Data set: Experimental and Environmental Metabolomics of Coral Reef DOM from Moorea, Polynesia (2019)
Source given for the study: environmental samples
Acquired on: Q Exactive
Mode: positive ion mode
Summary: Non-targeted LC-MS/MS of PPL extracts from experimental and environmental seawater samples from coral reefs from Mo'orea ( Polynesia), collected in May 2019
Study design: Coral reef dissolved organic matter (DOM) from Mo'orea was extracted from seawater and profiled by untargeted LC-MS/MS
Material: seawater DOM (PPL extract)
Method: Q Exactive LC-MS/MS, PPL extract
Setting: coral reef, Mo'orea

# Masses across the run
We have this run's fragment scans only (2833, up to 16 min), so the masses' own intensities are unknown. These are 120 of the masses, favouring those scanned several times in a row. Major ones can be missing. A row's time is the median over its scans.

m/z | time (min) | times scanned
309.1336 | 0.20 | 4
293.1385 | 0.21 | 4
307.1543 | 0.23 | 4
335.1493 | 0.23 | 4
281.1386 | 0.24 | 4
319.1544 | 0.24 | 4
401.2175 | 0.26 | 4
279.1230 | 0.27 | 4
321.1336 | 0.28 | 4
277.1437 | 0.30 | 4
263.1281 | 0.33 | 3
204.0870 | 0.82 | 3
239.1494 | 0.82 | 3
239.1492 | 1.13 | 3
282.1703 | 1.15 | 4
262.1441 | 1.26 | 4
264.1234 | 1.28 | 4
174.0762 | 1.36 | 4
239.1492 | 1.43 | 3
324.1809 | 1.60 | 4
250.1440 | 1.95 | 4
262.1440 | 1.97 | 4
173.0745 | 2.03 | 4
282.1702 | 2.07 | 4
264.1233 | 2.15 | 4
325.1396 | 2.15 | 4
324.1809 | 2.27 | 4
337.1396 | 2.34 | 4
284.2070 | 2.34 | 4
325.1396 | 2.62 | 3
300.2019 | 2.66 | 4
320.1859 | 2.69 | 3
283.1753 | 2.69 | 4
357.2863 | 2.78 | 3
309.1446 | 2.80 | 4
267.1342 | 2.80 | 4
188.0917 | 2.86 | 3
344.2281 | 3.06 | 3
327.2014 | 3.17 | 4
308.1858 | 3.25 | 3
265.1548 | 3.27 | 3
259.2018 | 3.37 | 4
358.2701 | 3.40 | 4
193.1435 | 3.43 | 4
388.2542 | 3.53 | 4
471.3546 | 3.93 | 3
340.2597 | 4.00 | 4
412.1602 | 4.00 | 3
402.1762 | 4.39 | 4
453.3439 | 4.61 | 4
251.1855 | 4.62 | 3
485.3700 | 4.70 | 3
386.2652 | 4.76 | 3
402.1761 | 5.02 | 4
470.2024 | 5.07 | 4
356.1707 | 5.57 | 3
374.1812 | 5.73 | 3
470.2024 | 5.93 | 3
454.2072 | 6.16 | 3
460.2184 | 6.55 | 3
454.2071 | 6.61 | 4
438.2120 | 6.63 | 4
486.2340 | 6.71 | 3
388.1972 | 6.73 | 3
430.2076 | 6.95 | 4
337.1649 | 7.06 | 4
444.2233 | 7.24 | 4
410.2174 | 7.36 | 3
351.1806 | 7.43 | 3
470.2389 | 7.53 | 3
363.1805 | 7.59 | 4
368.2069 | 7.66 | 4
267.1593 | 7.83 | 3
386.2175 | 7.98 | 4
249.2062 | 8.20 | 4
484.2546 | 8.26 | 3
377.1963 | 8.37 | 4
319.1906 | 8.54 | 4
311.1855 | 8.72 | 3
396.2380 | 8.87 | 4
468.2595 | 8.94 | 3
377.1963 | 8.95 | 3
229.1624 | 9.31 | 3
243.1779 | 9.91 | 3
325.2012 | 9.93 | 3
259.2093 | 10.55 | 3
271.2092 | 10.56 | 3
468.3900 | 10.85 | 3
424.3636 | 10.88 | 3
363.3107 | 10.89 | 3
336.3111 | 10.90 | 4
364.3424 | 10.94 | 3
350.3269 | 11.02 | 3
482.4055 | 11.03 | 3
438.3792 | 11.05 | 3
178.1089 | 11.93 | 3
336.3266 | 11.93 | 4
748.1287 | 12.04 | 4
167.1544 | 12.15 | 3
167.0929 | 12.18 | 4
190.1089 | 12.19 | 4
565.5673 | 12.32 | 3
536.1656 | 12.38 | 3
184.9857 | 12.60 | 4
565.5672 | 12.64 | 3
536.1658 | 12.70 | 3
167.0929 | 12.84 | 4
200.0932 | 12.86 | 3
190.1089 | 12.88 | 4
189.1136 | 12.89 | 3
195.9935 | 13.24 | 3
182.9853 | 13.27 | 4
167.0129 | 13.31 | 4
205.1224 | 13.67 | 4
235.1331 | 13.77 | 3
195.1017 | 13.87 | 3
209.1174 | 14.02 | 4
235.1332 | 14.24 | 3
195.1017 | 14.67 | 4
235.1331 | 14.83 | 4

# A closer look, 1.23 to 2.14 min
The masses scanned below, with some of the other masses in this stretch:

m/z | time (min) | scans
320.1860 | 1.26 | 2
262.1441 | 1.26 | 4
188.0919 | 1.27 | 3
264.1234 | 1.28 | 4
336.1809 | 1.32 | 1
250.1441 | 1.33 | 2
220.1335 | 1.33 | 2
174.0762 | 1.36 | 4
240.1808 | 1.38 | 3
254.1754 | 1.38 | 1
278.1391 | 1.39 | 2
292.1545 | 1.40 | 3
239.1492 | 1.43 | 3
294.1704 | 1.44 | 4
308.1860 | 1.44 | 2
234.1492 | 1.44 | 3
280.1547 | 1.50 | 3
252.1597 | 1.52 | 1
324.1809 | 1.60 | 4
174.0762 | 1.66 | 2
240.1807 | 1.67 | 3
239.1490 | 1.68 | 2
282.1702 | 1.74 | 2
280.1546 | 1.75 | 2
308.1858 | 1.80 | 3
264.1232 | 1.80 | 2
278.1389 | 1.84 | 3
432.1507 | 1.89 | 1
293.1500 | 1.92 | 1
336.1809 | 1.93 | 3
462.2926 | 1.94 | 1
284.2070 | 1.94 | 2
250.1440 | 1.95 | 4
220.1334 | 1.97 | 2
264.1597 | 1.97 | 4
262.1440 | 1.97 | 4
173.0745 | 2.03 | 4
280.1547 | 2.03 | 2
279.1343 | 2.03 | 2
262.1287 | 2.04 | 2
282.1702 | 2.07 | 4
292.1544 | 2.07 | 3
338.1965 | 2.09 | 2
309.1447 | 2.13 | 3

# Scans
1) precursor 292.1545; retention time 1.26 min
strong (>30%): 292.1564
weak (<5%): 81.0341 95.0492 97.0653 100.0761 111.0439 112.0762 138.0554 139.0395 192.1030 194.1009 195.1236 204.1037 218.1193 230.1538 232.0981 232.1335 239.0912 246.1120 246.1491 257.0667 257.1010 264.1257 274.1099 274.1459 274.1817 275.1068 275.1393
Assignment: Tentative composition C16H22NO4+. Estimated probability 0.89.
Ranked candidates for C16H21NO4 [M+H]+:
  4-cyano-4-(3,4-dimethoxyphenyl)-5-methylhexanoic acid, COc1ccc(C(C#N)(CCC(=O)O)C(C)C)cc1OC, p=0.10
  none of these, p=0.90
Annotated peaks:
  m/z 81.0341 C5H5O+
  m/z 95.0492 C6H7O+ loss of C10H15NO3
  m/z 97.0653 C6H9O+ loss of C10H13NO3
  m/z 100.0761 C5H10NO+ loss of C11H12O3
  m/z 111.0439 C6H7O2+ loss of C10H15NO2
  m/z 112.0762 C6H10NO+ loss of C10H12O3
  m/z 138.0554 C7H8NO2+ loss of C9H14O2
  m/z 139.0395 C7H7O3+ loss of C9H15NO
  m/z 192.1030 C11H14NO2+ loss of C5H8O2
  m/z 230.1538 C15H20NO+ loss of CH2O3
  m/z 232.1335 C14H18NO2+ loss of C2H4O2
  m/z 246.1120 C14H16NO3+ loss of C2H6O
  m/z 246.1491 C15H20NO2+ loss of CH2O2
  m/z 292.1564 precursor

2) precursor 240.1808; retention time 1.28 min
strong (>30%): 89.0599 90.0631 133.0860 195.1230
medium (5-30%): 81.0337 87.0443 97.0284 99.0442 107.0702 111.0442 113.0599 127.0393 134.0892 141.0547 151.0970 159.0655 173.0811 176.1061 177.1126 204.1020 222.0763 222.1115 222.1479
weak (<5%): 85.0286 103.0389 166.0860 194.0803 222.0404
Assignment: C10H26NO5+; most likely C10H22O5 as [M+NH4]+. No structure assigned. Estimated probability 0.89. Likely class: Organooxygen compounds.
Ranked candidates for C10H22O5 [M+NH4]+:
  3,6,9,12-Tetraoxatetradecan-1-ol, CCOCCOCCOCCOCCO, p=0.43
  none of these, p=0.57
Annotated peaks:
  m/z 81.0337 C5H5O+
  m/z 85.0286 C4H5O2+
  m/z 87.0443 C4H7O2+
  m/z 89.0599 C4H9O2+
  m/z 97.0284 C5H5O2+
  m/z 99.0442 C5H7O2+
  m/z 103.0389 C4H7O3+
  m/z 107.0702 C4H11O3+ loss of C6H15NO2
  m/z 111.0442 C6H7O2+
  m/z 113.0599 C6H9O2+
  m/z 151.0970 C6H15O4+ loss of C4H11NO
  m/z 177.1126 C8H17O4+
  m/z 195.1230 C8H19O5+ loss of C2H7N

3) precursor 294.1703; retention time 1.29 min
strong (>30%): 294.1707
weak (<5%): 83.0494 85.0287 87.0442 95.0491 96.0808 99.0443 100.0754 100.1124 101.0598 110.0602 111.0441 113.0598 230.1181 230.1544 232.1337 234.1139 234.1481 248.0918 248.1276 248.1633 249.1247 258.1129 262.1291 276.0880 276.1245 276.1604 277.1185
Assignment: Tentative composition C16H24NO4+. Estimated probability 0.82.
Annotated peaks:
  m/z 83.0494 C5H7O+
  m/z 85.0287 C4H5O2+
  m/z 87.0442 C4H7O2+
  m/z 95.0491 C6H7O+ loss of C10H17NO3
  m/z 96.0808 C6H10N+ loss of C10H14O4
  m/z 99.0443 C5H7O2+ loss of C11H17NO2
  m/z 100.0754 C5H10NO+ loss of C11H14O3
  m/z 100.1124 C6H14N+ loss of C10H10O4
  m/z 101.0598 C5H9O2+ loss of C11H15NO2
  m/z 110.0602 C6H8NO+ loss of C10H16O3
  m/z 111.0441 C6H7O2+ loss of C10H17NO2
  m/z 113.0598 C6H9O2+ loss of C10H15NO2
  m/z 230.1181 C14H16NO2+
  m/z 230.1544 C15H20NO+ loss of CH2O2 + H2O
  m/z 232.1337 C14H18NO2+ loss of C2H6O2
  m/z 248.1276 C14H18NO3+ loss of C2H6O
  m/z 276.1604 C16H22NO3+ loss of H2O
  m/z 294.1707 precursor

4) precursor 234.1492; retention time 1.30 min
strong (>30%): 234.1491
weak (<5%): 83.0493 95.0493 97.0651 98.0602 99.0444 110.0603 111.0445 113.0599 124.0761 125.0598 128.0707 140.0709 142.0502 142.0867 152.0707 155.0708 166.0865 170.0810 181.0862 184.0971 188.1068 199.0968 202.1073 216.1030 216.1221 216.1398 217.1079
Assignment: Tentative composition C14H20NO2+. Estimated probability 0.75.
Annotated peaks:
  m/z 83.0493 C5H7O+ loss of C9H13NO
  m/z 95.0493 C6H7O+ loss of C8H13NO
  m/z 97.0651 C6H9O+ loss of C8H11NO
  m/z 98.0602 C5H8NO+ loss of C9H12O
  m/z 99.0444 C5H7O2+ loss of C9H13N
  m/z 110.0603 C6H8NO+ loss of C8H12O
  m/z 111.0445 C6H7O2+ loss of C8H13N
  m/z 113.0599 C6H9O2+ loss of C8H11N
  m/z 124.0761 C7H10NO+ loss of C7H10O
  m/z 125.0598 C7H9O2+ loss of C7H11N
  m/z 128.0707 C6H10NO2+ loss of C8H10
  m/z 140.0709 C7H10NO2+ loss of C7H10
  m/z 142.0867 C7H12NO2+ loss of C7H8
  m/z 152.0707 C8H10NO2+ loss of C6H10
  m/z 166.0865 C9H12NO2+ loss of C5H8
  m/z 188.1068 C12H14NO+ loss of C2H6O
  m/z 234.1491 precursor

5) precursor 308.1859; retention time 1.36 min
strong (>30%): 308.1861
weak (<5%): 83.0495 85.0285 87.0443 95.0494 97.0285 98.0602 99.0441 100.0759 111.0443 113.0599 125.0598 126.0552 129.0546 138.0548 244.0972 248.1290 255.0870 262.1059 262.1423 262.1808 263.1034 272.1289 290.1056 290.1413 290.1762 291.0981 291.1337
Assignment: Tentative composition C17H26NO4+. Estimated probability 0.65.
Annotated peaks:
  m/z 83.0495 C5H7O+
  m/z 85.0285 C4H5O2+
  m/z 87.0443 C4H7O2+
  m/z 95.0494 C6H7O+
  m/z 97.0285 C5H5O2+
  m/z 98.0602 C5H8NO+
  m/z 99.0441 C5H7O2+
  m/z 100.0759 C5H10NO+
  m/z 111.0443 C6H7O2+ loss of C11H19NO2
  m/z 113.0599 C6H9O2+ loss of C11H17NO2
  m/z 125.0598 C7H9O2+ loss of C10H17NO2
  m/z 126.0552 C6H8NO2+ loss of C11H18O2
  m/z 129.0546 C6H9O3+ loss of C11H17NO
  m/z 138.0548 C7H8NO2+ loss of C10H18O2
  m/z 248.1290 C14H18NO3+ loss of C3H8O
  m/z 262.1808 C16H24NO2+ loss of CH2O2
  m/z 290.1762 C17H24NO3+ loss of H2O
  m/z 308.1861 precursor

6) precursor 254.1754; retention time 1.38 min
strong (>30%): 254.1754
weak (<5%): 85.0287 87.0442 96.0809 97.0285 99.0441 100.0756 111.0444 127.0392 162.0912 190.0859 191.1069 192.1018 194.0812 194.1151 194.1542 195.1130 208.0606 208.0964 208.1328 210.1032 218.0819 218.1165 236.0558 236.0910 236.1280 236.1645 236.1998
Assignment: Tentative composition C14H24NO3+. Estimated probability 0.81.
Annotated peaks:
  m/z 85.0287 C4H5O2+ loss of C10H19NO
  m/z 87.0442 C4H7O2+ loss of C10H17NO
  m/z 96.0809 C6H10N+ loss of C8H14O3
  m/z 97.0285 C5H5O2+ loss of C9H19NO
  m/z 99.0441 C5H7O2+ loss of C9H17NO
  m/z 100.0756 C5H10NO+ loss of C9H14O2
  m/z 111.0444 C6H7O2+ loss of C8H17NO
  m/z 127.0392 C6H7O3+ loss of C8H17N
  m/z 191.1069 C12H15O2+
  m/z 192.1018 C11H14NO2+
  m/z 194.1542 C12H20NO+ loss of C2H4O2
  m/z 208.1328 C12H18NO2+ loss of C2H6O
  m/z 236.1645 C14H22NO2+ loss of H2O
  m/z 254.1754 precursor

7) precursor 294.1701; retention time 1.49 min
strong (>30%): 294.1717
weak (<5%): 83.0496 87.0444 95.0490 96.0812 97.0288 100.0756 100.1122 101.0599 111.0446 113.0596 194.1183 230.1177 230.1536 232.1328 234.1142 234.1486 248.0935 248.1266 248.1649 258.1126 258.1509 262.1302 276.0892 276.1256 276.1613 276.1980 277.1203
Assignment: Tentative composition C16H24NO4+. Estimated probability 0.83.
Annotated peaks:
  m/z 83.0496 C5H7O+
  m/z 87.0444 C4H7O2+
  m/z 95.0490 C6H7O+ loss of C10H17NO3
  m/z 96.0812 C6H10N+ loss of C10H14O4
  m/z 97.0288 C5H5O2+ loss of C11H19NO2
  m/z 100.0756 C5H10NO+ loss of C11H14O3
  m/z 100.1122 C6H14N+ loss of C10H10O4
  m/z 101.0599 C5H9O2+ loss of C11H15NO2
  m/z 111.0446 C6H7O2+ loss of C10H17NO2
  m/z 113.0596 C6H9O2+ loss of C10H15NO2
  m/z 194.1183 C11H16NO2+ loss of C5H8O2
  m/z 230.1177 C14H16NO2+
  m/z 230.1536 C15H20NO+ loss of CH2O2 + H2O
  m/z 232.1328 C14H18NO2+ loss of C2H6O2
  m/z 234.1486 C14H20NO2+ loss of C2H4O2
  m/z 248.1649 C15H22NO2+ loss of CH2O2
  m/z 294.1717 precursor

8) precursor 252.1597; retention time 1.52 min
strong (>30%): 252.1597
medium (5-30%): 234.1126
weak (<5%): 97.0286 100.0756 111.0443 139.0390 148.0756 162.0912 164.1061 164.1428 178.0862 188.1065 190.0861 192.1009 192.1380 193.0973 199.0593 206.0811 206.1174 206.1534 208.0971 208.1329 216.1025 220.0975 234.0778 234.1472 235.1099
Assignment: Tentative composition C14H22NO3+.

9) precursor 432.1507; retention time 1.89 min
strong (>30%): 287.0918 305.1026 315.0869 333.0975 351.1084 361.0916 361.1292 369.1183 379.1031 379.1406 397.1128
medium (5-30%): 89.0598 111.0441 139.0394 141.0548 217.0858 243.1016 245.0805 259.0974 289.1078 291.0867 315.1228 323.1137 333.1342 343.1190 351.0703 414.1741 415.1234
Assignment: C18H26NO11+; most likely C18H22O11 as [M+NH4]+. No structure assigned. Estimated probability 0.88.
Annotated peaks:
  m/z 89.0598 C4H9O2+
  m/z 111.0441 C6H7O2+
  m/z 139.0394 C7H7O3+
  m/z 141.0548 C7H9O3+
  m/z 217.0858 C13H13O3+
  m/z 243.1016 C15H15O3+
  m/z 259.0974 C15H15O4+
  m/z 287.0918 C16H15O5+
  m/z 289.1078 C16H17O5+
  m/z 291.0867 C15H15O6+
  m/z 305.1026 C16H17O6+
  m/z 315.0869 C17H15O6+
  m/z 323.1137 C16H19O7+ loss of C2H7NO4
  m/z 333.0975 C17H17O7+
  m/z 351.0703 C16H15O9+
  m/z 351.1084 C17H19O8+
  m/z 361.0916 C18H17O8+
  m/z 369.1183 C17H21O9+ loss of CH5NO2
  m/z 379.1031 C18H19O9+ loss of 2 H2O + NH3
  m/z 397.1128 C18H21O10+ loss of H2O + NH3
  m/z 415.1234 C18H23O11+ loss of NH3

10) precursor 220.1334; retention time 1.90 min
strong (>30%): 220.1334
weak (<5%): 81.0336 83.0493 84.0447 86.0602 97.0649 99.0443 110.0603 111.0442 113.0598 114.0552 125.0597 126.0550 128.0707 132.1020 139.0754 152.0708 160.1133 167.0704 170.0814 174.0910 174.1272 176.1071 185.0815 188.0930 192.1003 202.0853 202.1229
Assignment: C13H18NO2+; most likely C13H17NO2 as [M+H]+. No structure assigned. Estimated probability 0.87.
Annotated peaks:
  m/z 81.0336 C5H5O+ loss of C8H13NO
  m/z 83.0493 C5H7O+ loss of C8H11NO
  m/z 84.0447 C4H6NO+ loss of C9H12O
  m/z 86.0602 C4H8NO+ loss of C9H10O
  m/z 97.0649 C6H9O+ loss of C7H9NO
  m/z 99.0443 C5H7O2+ loss of C8H11N
  m/z 110.0603 C6H8NO+ loss of C7H10O
  m/z 111.0442 C6H7O2+ loss of C7H11N
  m/z 113.0598 C6H9O2+ loss of C7H9N
  m/z 114.0552 C5H8NO2+ loss of C8H10
  m/z 125.0597 C7H9O2+ loss of C6H9N
  m/z 126.0550 C6H8NO2+ loss of C7H10
  m/z 128.0707 C6H10NO2+ loss of C7H8
  m/z 132.1020 C6H14NO2+ loss of C7H4
  m/z 139.0754 C8H11O2+ loss of C5H7N
  m/z 152.0708 C8H10NO2+ loss of C5H8
  m/z 174.0910 C11H12NO+ loss of C2H6O
  m/z 174.1272 C12H16N+ loss of CH2O2
  m/z 176.1071 C11H14NO+ loss of C2H4O
  m/z 202.1229 C13H16NO+ loss of H2O
  m/z 220.1334 precursor

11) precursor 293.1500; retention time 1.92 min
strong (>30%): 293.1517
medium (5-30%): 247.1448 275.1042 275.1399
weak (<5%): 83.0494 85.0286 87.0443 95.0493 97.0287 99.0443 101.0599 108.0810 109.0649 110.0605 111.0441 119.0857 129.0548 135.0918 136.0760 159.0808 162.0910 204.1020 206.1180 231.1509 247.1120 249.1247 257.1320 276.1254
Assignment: C15H21N2O4+; most likely C15H20N2O4 as [M+H]+. No structure assigned. Estimated probability 0.83.
Ranked candidates for C15H20N2O4 [M+H]+:
  Epiderstatin, CC1CC(C)C(O)=NC1=CC(=O)CC1CC(=O)N=C(O)C1, p=0.26
  CC1=C(N2CC(O)C3(CC4CCC(C3)N4)C2=O)COC1=O, p=0.09
  CC(=CC1CNC1)C1=C(C(=O)O)N2C(=O)C(C(C)O)C2C1, p=0.07
  none of these, p=0.58
Annotated peaks:
  m/z 83.0494 C5H7O+
  m/z 85.0286 C4H5O2+
  m/z 87.0443 C4H7O2+
  m/z 95.0493 C6H7O+ loss of C9H14N2O3
  m/z 97.0287 C5H5O2+ loss of C10H16N2O2
  m/z 99.0443 C5H7O2+ loss of C10H14N2O2
  m/z 101.0599 C5H9O2+ loss of C10H12N2O2
  m/z 108.0810 C7H10N+ loss of C8H11NO4
  m/z 109.0649 C7H9O+ loss of C8H12N2O3
  m/z 110.0605 C6H8NO+ loss of C9H13NO3
  m/z 111.0441 C6H7O2+ loss of C9H14N2O2
  m/z 119.0857 C9H11+ loss of C6H10N2O4
  m/z 129.0548 C6H9O3+ loss of C9H12N2O
  m/z 135.0918 C8H11N2+ loss of C7H10O4
  m/z 136.0760 C8H10NO+ loss of C7H11NO3
  m/z 159.0808 C11H11O+ loss of C4H10N2O3
  m/z 162.0910 C10H12NO+ loss of C5H9NO3
  m/z 204.1020 C12H14NO2+ loss of C3H7NO2
  m/z 206.1180 C12H16NO2+ loss of C3H5NO2
  m/z 247.1448 C14H19N2O2+ loss of CH2O2
  m/z 275.1399 C15H19N2O3+ loss of H2O
  m/z 293.1517 precursor

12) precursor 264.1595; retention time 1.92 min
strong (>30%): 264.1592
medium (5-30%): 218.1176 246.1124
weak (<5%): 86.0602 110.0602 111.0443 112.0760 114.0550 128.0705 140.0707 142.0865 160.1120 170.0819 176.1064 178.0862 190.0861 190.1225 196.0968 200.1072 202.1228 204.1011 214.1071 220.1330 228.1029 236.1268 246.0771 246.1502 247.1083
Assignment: Tentative composition C15H22NO3+. A better scan would help confirm this.

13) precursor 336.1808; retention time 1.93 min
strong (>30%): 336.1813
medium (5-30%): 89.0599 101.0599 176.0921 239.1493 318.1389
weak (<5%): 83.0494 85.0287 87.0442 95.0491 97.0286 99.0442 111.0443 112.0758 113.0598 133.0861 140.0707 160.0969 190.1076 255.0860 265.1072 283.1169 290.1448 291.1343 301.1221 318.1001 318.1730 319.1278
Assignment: Tentative composition C18H26NO5+. This spectrum alone may not be enough to confirm it. Estimated probability 0.59.
Annotated peaks:
  m/z 83.0494 C5H7O+
  m/z 85.0287 C4H5O2+
  m/z 87.0442 C4H7O2+
  m/z 95.0491 C6H7O+
  m/z 97.0286 C5H5O2+
  m/z 99.0442 C5H7O2+
  m/z 101.0599 C5H9O2+
  m/z 111.0443 C6H7O2+
  m/z 113.0598 C6H9O2+
  m/z 160.0969 C7H14NO3+ loss of C11H12O2
  m/z 176.0921 C7H14NO4+ loss of C11H12O
  m/z 190.1076 C8H16NO4+ loss of C10H10O
  m/z 265.1072 C14H17O5+ loss of C4H9N
  m/z 336.1813 precursor

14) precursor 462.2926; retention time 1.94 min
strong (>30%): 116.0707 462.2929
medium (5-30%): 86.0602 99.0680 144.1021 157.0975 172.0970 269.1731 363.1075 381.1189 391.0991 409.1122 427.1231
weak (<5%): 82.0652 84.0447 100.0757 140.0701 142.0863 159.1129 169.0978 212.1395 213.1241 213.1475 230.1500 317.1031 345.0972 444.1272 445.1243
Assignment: Formula candidates: C20H40N5O7+ 0.10. Fragments with one fitting formula: 172.0970 C8H14NO3+, 169.0978 C8H13N2O2+, 159.1129 C7H15N2O2+, 157.0975 C7H13N2O2+, 144.1021 C7H14NO2+, 116.0707 C5H10NO2+, 86.0602 C4H8NO+.

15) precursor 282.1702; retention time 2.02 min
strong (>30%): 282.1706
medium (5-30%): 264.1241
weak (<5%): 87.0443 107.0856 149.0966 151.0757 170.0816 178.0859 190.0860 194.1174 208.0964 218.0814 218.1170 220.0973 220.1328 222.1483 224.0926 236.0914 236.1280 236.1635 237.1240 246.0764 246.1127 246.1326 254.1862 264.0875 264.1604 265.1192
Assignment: C15H24NO4+; most likely C15H23NO4 as [M+H]+. No structure assigned. Estimated probability 0.72.
Annotated peaks:
  m/z 87.0443 C4H7O2+ loss of C11H17NO2
  m/z 107.0856 C8H11+ loss of C7H13NO4
  m/z 149.0966 C10H13O+ loss of C5H11NO3
  m/z 151.0757 C9H11O2+ loss of C6H13NO2
  m/z 170.0816 C8H12NO3+ loss of C7H12O
  m/z 178.0859 C10H12NO2+ loss of C5H12O2
  m/z 194.1174 C11H16NO2+ loss of C4H8O2
  m/z 208.0964 C11H14NO3+ loss of C4H10O
  m/z 218.1170 C13H16NO2+
  m/z 220.0973 C12H14NO3+
  m/z 220.1328 C13H18NO2+ loss of C2H6O2
  m/z 222.1483 C13H20NO2+ loss of C2H4O2
  m/z 224.0926 C11H14NO4+ loss of C4H10
  m/z 236.1280 C13H18NO3+ loss of C2H6O
  m/z 264.1604 C15H22NO3+ loss of H2O
  m/z 282.1706 precursor

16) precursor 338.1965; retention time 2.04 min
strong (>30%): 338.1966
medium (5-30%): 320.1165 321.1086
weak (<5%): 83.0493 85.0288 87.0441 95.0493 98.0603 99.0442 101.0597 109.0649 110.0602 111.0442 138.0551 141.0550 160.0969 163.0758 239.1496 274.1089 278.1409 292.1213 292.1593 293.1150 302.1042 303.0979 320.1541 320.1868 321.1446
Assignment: Neutral losses: H2O to 320.1868. Fragments with one fitting formula: 160.0969 C7H14NO3+, 141.0550 C7H9O3+, 138.0551 C7H8NO2+, 111.0442 C6H7O2+, 110.0602 C6H8NO+, 109.0649 C7H9O+, 101.0597 C5H9O2+, 99.0442 C5H7O2+, 98.0603 C5H8NO+, 95.0493 C6H7O+, 87.0441 C4H7O2+, 85.0288 C4H5O2+, 83.0493 C5H7O+.

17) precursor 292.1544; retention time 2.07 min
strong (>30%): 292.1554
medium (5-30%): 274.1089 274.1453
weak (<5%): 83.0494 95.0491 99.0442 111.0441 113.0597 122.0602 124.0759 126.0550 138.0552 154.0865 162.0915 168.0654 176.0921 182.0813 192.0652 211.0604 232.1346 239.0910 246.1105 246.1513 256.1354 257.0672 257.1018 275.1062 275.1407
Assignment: The ion is C16H22NO4+. Estimated probability 0.97.
Annotated peaks:
  m/z 83.0494 C5H7O+
  m/z 95.0491 C6H7O+ loss of C10H15NO3
  m/z 99.0442 C5H7O2+ loss of C11H15NO2
  m/z 111.0441 C6H7O2+ loss of C10H15NO2
  m/z 113.0597 C6H9O2+ loss of C10H13NO2
  m/z 122.0602 C7H8NO+ loss of C9H14O3
  m/z 124.0759 C7H10NO+ loss of C9H12O3
  m/z 126.0550 C6H8NO2+ loss of C10H14O2
  m/z 138.0552 C7H8NO2+ loss of C9H14O2
  m/z 154.0865 C8H12NO2+ loss of C8H10O2
  m/z 162.0915 C10H12NO+ loss of C6H10O3
  m/z 168.0654 C8H10NO3+ loss of C8H12O
  m/z 176.0921 C7H14NO4+ loss of C9H8
  m/z 182.0813 C9H12NO3+ loss of C7H10O
  m/z 192.0652 C10H10NO3+ loss of C6H12O
  m/z 292.1554 precursor

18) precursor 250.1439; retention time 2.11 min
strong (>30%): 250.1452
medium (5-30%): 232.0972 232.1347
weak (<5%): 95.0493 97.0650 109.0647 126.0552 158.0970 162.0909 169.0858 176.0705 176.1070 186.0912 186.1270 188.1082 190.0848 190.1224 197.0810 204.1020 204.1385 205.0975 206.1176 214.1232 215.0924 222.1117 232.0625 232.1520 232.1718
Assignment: The ion is C14H20NO3+.

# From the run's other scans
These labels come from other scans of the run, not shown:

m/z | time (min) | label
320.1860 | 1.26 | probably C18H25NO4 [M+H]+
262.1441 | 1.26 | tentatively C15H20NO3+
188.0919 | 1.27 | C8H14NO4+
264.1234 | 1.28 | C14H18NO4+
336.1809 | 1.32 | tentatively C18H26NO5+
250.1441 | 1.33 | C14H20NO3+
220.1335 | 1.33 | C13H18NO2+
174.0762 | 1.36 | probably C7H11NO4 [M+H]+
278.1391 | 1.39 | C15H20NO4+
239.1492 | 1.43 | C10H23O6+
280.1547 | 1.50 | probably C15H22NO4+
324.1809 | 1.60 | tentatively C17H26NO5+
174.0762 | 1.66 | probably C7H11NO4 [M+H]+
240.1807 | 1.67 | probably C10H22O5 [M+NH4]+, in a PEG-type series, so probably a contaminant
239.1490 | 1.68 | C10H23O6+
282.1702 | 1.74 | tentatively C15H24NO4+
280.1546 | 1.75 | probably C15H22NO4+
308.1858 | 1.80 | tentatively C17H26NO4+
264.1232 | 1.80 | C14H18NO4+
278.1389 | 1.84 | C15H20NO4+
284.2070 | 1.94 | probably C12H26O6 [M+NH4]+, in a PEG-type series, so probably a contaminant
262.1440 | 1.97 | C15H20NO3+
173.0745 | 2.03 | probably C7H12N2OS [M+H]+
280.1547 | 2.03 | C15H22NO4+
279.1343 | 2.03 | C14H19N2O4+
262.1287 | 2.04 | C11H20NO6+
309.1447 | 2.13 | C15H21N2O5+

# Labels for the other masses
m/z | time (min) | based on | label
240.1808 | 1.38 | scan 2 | probably C10H22O5 [M+NH4]+, in a PEG-type series, so probably a contaminant
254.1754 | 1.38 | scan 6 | tentatively C14H24NO3+
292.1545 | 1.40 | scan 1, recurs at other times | tentatively C16H22NO4+ (perhaps background, or a peak's tail)
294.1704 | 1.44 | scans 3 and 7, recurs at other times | tentatively C16H24NO4+ (perhaps background, or a peak's tail)
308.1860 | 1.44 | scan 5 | tentatively C17H26NO4+
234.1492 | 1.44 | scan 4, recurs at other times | tentatively C14H20NO2+ (perhaps background, or a peak's tail)
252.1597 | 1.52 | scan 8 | tentatively C14H22NO3+
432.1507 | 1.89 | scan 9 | probably C18H22O11 [M+NH4]+
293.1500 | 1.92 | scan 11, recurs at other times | probably C15H20N2O4 [M+H]+ (perhaps background, or a peak's tail)
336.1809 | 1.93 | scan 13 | tentatively C18H26NO5+
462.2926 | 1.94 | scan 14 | unknown
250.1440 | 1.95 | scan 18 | probably C14H20NO3+
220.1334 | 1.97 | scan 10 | probably C13H17NO2 [M+H]+
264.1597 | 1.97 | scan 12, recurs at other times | tentatively C15H22NO3+ (perhaps background, or a peak's tail)
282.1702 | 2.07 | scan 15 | probably C15H23NO4 [M+H]+
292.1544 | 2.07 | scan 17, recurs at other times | C16H22NO4+ (perhaps background, or a peak's tail)
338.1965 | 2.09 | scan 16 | unknown